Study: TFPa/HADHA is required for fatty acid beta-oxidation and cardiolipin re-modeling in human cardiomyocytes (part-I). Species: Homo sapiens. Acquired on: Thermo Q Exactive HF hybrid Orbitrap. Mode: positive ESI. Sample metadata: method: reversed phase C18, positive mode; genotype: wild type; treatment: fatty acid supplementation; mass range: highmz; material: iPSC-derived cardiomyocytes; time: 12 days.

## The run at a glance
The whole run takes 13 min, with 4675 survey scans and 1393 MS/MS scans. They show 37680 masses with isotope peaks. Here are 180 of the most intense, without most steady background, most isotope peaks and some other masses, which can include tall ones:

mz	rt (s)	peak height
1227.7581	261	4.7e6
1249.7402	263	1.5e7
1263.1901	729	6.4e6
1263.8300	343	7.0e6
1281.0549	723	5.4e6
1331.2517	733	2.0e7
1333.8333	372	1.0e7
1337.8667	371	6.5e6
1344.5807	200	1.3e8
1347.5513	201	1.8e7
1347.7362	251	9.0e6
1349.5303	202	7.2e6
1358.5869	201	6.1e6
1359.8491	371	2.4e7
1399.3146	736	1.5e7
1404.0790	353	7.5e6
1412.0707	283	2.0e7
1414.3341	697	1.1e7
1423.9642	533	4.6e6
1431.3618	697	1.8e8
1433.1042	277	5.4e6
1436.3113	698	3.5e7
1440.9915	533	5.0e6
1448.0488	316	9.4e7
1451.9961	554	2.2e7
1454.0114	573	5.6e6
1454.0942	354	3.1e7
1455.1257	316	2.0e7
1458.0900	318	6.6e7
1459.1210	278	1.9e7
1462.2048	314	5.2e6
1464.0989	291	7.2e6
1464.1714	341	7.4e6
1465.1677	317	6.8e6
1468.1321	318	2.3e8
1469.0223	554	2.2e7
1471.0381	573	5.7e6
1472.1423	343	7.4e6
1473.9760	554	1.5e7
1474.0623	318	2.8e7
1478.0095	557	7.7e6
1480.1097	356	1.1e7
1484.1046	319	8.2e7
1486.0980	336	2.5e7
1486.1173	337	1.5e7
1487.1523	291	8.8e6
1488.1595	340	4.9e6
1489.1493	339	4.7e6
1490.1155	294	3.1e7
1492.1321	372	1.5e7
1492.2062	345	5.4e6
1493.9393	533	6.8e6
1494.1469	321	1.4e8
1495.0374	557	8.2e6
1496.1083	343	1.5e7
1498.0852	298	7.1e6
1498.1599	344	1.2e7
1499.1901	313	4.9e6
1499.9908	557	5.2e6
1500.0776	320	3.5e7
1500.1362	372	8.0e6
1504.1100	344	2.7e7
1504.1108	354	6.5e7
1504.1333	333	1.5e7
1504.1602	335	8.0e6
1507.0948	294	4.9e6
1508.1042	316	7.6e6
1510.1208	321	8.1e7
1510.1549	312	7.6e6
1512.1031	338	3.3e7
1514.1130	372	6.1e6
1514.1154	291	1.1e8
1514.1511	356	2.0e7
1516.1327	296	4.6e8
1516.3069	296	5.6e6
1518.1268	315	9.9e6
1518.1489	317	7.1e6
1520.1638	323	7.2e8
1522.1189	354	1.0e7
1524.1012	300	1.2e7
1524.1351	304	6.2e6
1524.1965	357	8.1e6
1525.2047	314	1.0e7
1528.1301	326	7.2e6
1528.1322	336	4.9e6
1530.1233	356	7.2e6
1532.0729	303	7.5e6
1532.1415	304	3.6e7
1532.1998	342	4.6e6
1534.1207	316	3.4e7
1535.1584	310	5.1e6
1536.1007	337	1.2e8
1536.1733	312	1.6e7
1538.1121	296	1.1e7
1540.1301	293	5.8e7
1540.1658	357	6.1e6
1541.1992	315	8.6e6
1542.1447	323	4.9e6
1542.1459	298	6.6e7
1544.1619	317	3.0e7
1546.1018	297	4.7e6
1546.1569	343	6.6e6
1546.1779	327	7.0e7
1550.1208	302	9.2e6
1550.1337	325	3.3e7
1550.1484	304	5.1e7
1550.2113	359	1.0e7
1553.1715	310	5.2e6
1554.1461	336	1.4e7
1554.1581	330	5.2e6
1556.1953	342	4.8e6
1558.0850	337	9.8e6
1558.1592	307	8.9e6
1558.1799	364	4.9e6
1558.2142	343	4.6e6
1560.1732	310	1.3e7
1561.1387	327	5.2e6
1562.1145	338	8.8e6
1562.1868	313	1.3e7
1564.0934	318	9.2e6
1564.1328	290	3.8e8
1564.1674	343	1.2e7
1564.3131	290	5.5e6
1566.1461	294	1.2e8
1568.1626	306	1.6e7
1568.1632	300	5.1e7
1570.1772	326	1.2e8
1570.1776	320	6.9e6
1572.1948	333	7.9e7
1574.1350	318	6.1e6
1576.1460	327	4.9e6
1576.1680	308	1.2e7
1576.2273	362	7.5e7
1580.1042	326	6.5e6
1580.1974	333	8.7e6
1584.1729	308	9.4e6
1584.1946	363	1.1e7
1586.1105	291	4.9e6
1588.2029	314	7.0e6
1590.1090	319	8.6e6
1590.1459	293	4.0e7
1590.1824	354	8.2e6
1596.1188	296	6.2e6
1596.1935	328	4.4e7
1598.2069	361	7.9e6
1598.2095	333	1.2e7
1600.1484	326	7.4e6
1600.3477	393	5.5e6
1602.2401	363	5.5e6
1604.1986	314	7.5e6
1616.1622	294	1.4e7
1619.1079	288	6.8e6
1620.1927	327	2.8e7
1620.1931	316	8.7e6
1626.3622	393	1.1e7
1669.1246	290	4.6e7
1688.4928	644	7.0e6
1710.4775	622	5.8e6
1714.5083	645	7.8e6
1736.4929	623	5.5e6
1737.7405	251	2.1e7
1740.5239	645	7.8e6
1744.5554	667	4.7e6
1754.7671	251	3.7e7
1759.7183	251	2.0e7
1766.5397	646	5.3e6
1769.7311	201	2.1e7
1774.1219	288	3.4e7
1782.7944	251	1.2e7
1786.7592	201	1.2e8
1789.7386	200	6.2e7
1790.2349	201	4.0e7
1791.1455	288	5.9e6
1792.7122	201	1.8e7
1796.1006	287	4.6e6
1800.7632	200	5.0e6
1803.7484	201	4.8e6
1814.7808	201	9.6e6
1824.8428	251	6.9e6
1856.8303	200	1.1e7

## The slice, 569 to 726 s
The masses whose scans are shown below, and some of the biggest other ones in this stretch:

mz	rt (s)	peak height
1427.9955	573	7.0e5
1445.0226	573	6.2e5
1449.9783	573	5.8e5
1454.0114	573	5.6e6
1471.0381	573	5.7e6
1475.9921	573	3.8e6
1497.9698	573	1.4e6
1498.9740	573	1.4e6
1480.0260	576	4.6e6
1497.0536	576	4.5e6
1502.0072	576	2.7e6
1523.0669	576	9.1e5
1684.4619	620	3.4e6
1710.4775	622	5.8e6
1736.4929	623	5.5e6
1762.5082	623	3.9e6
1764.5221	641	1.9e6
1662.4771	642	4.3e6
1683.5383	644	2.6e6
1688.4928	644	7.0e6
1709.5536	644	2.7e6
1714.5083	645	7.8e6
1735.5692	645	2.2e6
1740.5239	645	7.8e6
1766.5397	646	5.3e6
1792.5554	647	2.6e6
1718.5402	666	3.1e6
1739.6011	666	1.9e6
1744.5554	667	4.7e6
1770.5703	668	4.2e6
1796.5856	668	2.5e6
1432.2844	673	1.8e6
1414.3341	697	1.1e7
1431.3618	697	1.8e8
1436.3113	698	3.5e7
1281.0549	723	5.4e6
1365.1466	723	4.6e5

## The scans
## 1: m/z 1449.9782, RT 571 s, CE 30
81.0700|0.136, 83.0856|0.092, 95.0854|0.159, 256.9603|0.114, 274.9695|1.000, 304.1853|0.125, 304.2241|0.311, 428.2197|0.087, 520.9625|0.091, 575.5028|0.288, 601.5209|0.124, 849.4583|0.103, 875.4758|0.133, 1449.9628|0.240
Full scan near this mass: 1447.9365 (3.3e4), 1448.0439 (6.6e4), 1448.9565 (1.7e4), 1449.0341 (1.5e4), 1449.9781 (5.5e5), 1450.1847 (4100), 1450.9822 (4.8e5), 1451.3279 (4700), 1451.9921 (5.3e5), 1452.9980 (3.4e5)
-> Tentative composition C79H144NaO17P2+.
Fragment ions: 1449.9628 = precursor | 274.9695 = C3H10NaO9P2+ | 95.0854 = C7H11+ | 83.0856 = C6H11+ | 81.0700 = C6H9+

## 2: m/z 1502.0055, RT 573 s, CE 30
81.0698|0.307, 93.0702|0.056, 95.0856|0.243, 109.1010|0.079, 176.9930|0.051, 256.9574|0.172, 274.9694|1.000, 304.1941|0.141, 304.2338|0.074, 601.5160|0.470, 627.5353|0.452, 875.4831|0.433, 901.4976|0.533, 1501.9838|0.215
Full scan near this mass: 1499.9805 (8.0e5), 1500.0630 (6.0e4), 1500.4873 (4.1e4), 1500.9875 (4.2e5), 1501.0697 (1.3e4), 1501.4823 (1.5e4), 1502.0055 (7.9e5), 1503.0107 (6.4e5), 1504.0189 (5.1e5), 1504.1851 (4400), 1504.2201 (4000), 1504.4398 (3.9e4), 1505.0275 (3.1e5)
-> Tentative composition C83H148NaO17P2+. Another ion of the same compound would help confirm this.

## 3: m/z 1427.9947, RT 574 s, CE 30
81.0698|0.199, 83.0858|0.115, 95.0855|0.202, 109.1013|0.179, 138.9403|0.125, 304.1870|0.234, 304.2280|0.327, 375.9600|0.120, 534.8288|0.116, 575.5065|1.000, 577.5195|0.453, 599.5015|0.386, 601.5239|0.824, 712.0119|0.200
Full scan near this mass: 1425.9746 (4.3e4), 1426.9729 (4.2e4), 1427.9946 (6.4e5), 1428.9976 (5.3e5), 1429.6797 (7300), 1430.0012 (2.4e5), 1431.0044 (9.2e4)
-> Comes out with scan 1, and the two masses fit one molecule, C79H144O17P2, as [M+Na]+ there and [M+H]+ here. The ion is then C79H145O17P2+.

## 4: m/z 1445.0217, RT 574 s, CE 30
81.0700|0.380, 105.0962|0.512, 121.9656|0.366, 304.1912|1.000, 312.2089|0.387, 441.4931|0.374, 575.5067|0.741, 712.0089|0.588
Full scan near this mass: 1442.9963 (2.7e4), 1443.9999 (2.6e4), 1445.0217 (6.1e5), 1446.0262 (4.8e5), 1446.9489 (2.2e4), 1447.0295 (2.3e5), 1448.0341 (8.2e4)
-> Elutes with scan 1, and together they fit one molecule, C79H144O17P2, as [M+Na]+ there and [M+NH4]+ here. So this ion is probably C79H148NO17P2+.

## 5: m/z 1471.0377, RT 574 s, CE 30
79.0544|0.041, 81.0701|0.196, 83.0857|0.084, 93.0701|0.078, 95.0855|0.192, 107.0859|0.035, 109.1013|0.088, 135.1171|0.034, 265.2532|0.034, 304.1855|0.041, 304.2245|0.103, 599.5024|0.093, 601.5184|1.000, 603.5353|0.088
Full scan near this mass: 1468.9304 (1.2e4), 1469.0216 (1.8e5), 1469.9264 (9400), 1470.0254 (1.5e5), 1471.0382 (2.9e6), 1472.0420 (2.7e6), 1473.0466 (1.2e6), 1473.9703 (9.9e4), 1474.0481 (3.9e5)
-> Ion formula C81H150NO17P2+; adduct and structure open. Some main peaks are unassigned, so the spectrum may be mixed.

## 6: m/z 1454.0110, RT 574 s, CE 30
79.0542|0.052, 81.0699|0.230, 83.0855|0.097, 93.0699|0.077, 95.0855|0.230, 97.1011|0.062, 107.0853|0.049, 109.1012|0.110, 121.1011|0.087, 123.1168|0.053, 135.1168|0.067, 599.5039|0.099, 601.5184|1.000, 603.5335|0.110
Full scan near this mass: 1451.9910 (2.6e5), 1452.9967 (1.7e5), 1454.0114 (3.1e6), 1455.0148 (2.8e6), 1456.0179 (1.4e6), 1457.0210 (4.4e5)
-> Comes out with scan 5, and the two masses fit one molecule, C81H146O17P2, as [M+NH4]+ there and [M+H]+ here. That would make the ion C81H147O17P2+.

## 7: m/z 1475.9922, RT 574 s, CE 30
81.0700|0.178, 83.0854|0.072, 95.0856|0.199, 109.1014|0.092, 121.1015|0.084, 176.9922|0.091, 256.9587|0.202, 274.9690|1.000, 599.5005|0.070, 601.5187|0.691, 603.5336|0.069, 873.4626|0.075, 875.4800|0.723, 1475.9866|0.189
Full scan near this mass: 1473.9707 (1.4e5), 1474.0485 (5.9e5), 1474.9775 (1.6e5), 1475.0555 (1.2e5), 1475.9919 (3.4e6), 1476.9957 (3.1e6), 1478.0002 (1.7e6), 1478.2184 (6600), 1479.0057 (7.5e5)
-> Appears at about the same time as scan 5, and the two masses fit one molecule, C81H146O17P2, as [M+NH4]+ there and [M+Na]+ here. That would make the ion C81H146NaO17P2+.
Fragment ions: 1475.9866 = precursor | 274.9690 = C3H10NaO9P2+ | 256.9587 = C3H8NaO8P2+ | 176.9922 = C3H7NaO5P+ | 121.1015 = C9H13+ | 109.1014 = C8H13+ | 95.0856 = C7H11+ | 83.0854 = C6H11+ | 81.0700 = C6H9+

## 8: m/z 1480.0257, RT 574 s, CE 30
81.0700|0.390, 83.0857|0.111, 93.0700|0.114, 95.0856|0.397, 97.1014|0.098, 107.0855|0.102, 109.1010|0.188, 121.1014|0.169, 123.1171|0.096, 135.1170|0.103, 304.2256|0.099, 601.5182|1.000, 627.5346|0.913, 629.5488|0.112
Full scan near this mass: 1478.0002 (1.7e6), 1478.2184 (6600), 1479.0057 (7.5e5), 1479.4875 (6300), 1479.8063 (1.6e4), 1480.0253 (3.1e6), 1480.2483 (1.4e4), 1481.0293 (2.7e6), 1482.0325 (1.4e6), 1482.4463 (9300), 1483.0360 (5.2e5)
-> Elutes with scan 2, and together they fit one molecule, C83H148O17P2, as [M+Na]+ there and [M+H]+ here. The ion is then C83H149O17P2+.

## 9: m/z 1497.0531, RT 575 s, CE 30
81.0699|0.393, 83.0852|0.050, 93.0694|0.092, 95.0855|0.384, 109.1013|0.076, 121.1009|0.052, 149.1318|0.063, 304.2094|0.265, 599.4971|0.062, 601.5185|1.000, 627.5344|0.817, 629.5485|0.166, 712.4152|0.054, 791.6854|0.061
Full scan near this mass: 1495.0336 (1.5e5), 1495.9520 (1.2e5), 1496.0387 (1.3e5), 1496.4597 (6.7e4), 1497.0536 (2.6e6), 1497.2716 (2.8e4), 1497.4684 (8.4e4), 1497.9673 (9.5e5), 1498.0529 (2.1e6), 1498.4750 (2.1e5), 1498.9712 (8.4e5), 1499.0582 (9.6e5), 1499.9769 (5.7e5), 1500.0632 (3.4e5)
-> Elutes with scan 2, and together they fit one molecule, C83H148O17P2, as [M+Na]+ there and [M+NH4]+ here. That would make the ion C83H152NO17P2+.

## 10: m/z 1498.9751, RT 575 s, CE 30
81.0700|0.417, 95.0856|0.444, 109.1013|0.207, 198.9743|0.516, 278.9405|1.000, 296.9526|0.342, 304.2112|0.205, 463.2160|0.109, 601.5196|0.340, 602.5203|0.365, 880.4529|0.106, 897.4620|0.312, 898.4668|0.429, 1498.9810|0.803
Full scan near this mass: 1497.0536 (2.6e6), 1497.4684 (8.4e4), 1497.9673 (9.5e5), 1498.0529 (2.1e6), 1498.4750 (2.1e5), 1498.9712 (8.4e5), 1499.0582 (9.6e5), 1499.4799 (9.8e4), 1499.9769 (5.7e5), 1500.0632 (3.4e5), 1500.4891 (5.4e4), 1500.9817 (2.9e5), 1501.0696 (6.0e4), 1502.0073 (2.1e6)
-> Small ions: 109.1013 C8H13+, 95.0856 C7H11+, 81.0700 C6H9+. The spectrum may be mixed.

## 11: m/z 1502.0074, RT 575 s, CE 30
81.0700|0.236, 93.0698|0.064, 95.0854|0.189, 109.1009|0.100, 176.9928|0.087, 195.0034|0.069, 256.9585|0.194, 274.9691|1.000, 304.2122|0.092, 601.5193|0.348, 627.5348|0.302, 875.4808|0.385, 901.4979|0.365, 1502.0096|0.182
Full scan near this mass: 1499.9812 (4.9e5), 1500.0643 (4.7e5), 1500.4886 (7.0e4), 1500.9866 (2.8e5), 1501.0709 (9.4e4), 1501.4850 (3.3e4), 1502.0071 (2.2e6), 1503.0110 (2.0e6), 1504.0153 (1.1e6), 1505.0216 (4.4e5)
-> A weak lead: CL 74:7, C83H148O17P2, [M+Na]+. Another ion of the same compound would help confirm this.
Fragment ions: 1502.0096 = precursor | 274.9691 = C3H10NaO9P2+ | 256.9585 = C3H8NaO8P2+ | 195.0034 = C3H9NaO6P+ | 176.9928 = C3H7NaO5P+ | 109.1009 = C8H13+ | 95.0854 = C7H11+ | 93.0698 = C7H9+ | 81.0700 = C6H9+

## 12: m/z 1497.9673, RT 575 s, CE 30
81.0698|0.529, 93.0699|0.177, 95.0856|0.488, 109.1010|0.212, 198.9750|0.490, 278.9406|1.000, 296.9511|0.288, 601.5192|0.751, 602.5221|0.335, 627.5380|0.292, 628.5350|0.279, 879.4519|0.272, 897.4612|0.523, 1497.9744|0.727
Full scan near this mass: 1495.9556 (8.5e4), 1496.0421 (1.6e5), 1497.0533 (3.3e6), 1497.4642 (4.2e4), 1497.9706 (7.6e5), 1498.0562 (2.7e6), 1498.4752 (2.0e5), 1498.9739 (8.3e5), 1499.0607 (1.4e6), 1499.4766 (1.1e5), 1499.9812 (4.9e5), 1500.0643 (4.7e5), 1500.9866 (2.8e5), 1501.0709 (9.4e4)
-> Appears at about the same time as scan 5, and the two masses fit one molecule, C81H146O17P2, as [M+NH4]+ there and [M+2Na-H]+ here. Going by this scan only: Small ions: 109.1010 C8H13+, 95.0856 C7H11+, 93.0699 C7H9+, 81.0698 C6H9+. The spectrum may be mixed.

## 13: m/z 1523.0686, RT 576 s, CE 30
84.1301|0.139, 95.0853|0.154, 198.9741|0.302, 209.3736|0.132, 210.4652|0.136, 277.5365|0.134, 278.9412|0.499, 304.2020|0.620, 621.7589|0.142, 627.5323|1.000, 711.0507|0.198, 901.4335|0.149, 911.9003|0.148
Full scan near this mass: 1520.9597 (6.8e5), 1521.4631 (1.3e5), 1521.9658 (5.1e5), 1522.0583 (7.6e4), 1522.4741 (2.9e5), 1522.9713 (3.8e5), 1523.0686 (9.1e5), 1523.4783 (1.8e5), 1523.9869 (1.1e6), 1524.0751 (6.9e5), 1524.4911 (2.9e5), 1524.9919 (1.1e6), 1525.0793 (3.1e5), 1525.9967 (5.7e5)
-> Tentative composition C85H154NO17P2+. Some main peaks are unassigned, so the spectrum may be mixed.

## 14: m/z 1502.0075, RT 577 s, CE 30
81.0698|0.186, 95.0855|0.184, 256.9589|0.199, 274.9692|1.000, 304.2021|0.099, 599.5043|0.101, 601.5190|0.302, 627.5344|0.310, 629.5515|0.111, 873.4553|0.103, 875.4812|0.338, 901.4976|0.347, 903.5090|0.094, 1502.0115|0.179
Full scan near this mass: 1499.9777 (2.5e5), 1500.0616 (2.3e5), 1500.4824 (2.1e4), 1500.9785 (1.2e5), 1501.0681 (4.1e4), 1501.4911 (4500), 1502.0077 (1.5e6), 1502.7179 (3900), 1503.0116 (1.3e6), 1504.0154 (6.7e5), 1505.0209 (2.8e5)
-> Tentative composition C83H148NaO17P2+. Another ion of the same compound would help confirm this.

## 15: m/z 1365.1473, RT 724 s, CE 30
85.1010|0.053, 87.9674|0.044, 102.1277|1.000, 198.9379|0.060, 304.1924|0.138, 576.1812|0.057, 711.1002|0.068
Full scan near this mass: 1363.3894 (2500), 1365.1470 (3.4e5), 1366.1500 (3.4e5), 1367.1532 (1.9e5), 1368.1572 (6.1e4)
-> Small ions: 102.1277 C6H16N+, 85.1010 C6H13+.

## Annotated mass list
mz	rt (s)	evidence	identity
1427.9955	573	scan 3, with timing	probably [M+H]+ of the molecule that gives 1449.9783 (tentatively C79H144O17P2)
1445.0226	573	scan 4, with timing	probably [M+NH4]+ of the molecule that gives 1449.9783 (tentatively C79H144O17P2)
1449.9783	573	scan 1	tentatively C79H144NaO17P2+, which with 1427.9955 and 1445.0226 fits [M+Na]+ of C79H144O17P2
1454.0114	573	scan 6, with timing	probably [M+H]+ of the molecule that gives 1471.0381 (C81H146O17P2)
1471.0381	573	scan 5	probably C81H150NO17P2+ (the spectrum may be mixed), which with 1454.0114, 1475.9921 and 1497.9698 fits [M+NH4]+ of C81H146O17P2
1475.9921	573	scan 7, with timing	probably [M+Na]+ of the molecule that gives 1471.0381 (C81H146O17P2)
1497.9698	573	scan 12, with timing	probably [M+2Na-H]+ of the molecule that gives 1471.0381 (C81H146O17P2)
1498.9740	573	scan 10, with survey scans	probably an isotope peak of 1497.9698
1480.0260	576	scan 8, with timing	probably [M+H]+ of the molecule that gives 1502.0072 (tentatively CL 74:7)
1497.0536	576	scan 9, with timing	probably [M+NH4]+ of the molecule that gives 1502.0072 (tentatively CL 74:7)
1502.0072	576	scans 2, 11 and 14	tentatively CL 74:7, C83H148O17P2 [M+Na]+
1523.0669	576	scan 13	tentatively C85H154NO17P2+ (the spectrum may be mixed)
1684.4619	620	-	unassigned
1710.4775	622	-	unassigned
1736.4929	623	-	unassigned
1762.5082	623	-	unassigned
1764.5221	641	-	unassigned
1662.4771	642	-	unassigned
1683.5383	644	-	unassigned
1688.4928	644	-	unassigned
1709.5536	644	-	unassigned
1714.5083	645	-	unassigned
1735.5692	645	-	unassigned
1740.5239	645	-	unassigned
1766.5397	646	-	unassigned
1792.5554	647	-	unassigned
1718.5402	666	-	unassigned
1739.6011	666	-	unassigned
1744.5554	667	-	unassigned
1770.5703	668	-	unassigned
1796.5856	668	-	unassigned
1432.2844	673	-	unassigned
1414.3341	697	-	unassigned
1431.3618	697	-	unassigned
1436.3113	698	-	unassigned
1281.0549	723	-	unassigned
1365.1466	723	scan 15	unassigned

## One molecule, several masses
- At 573 s, 4 masses probably come from one molecule, C81H146O17P2: 1471.0381 [M+NH4]+, 1454.0114 [M+H]+, 1475.9921 [M+Na]+ and 1497.9698 [M+2Na-H]+.
- At 573 s, 3 masses probably come from one molecule, C79H144O17P2: 1449.9783 [M+Na]+, 1427.9955 [M+H]+ and 1445.0226 [M+NH4]+.
- At 576 s, 3 masses probably come from one molecule, tentatively CL 74:7 (C83H148O17P2): 1502.0072 [M+Na]+, 1480.0260 [M+H]+ and 1497.0536 [M+NH4]+.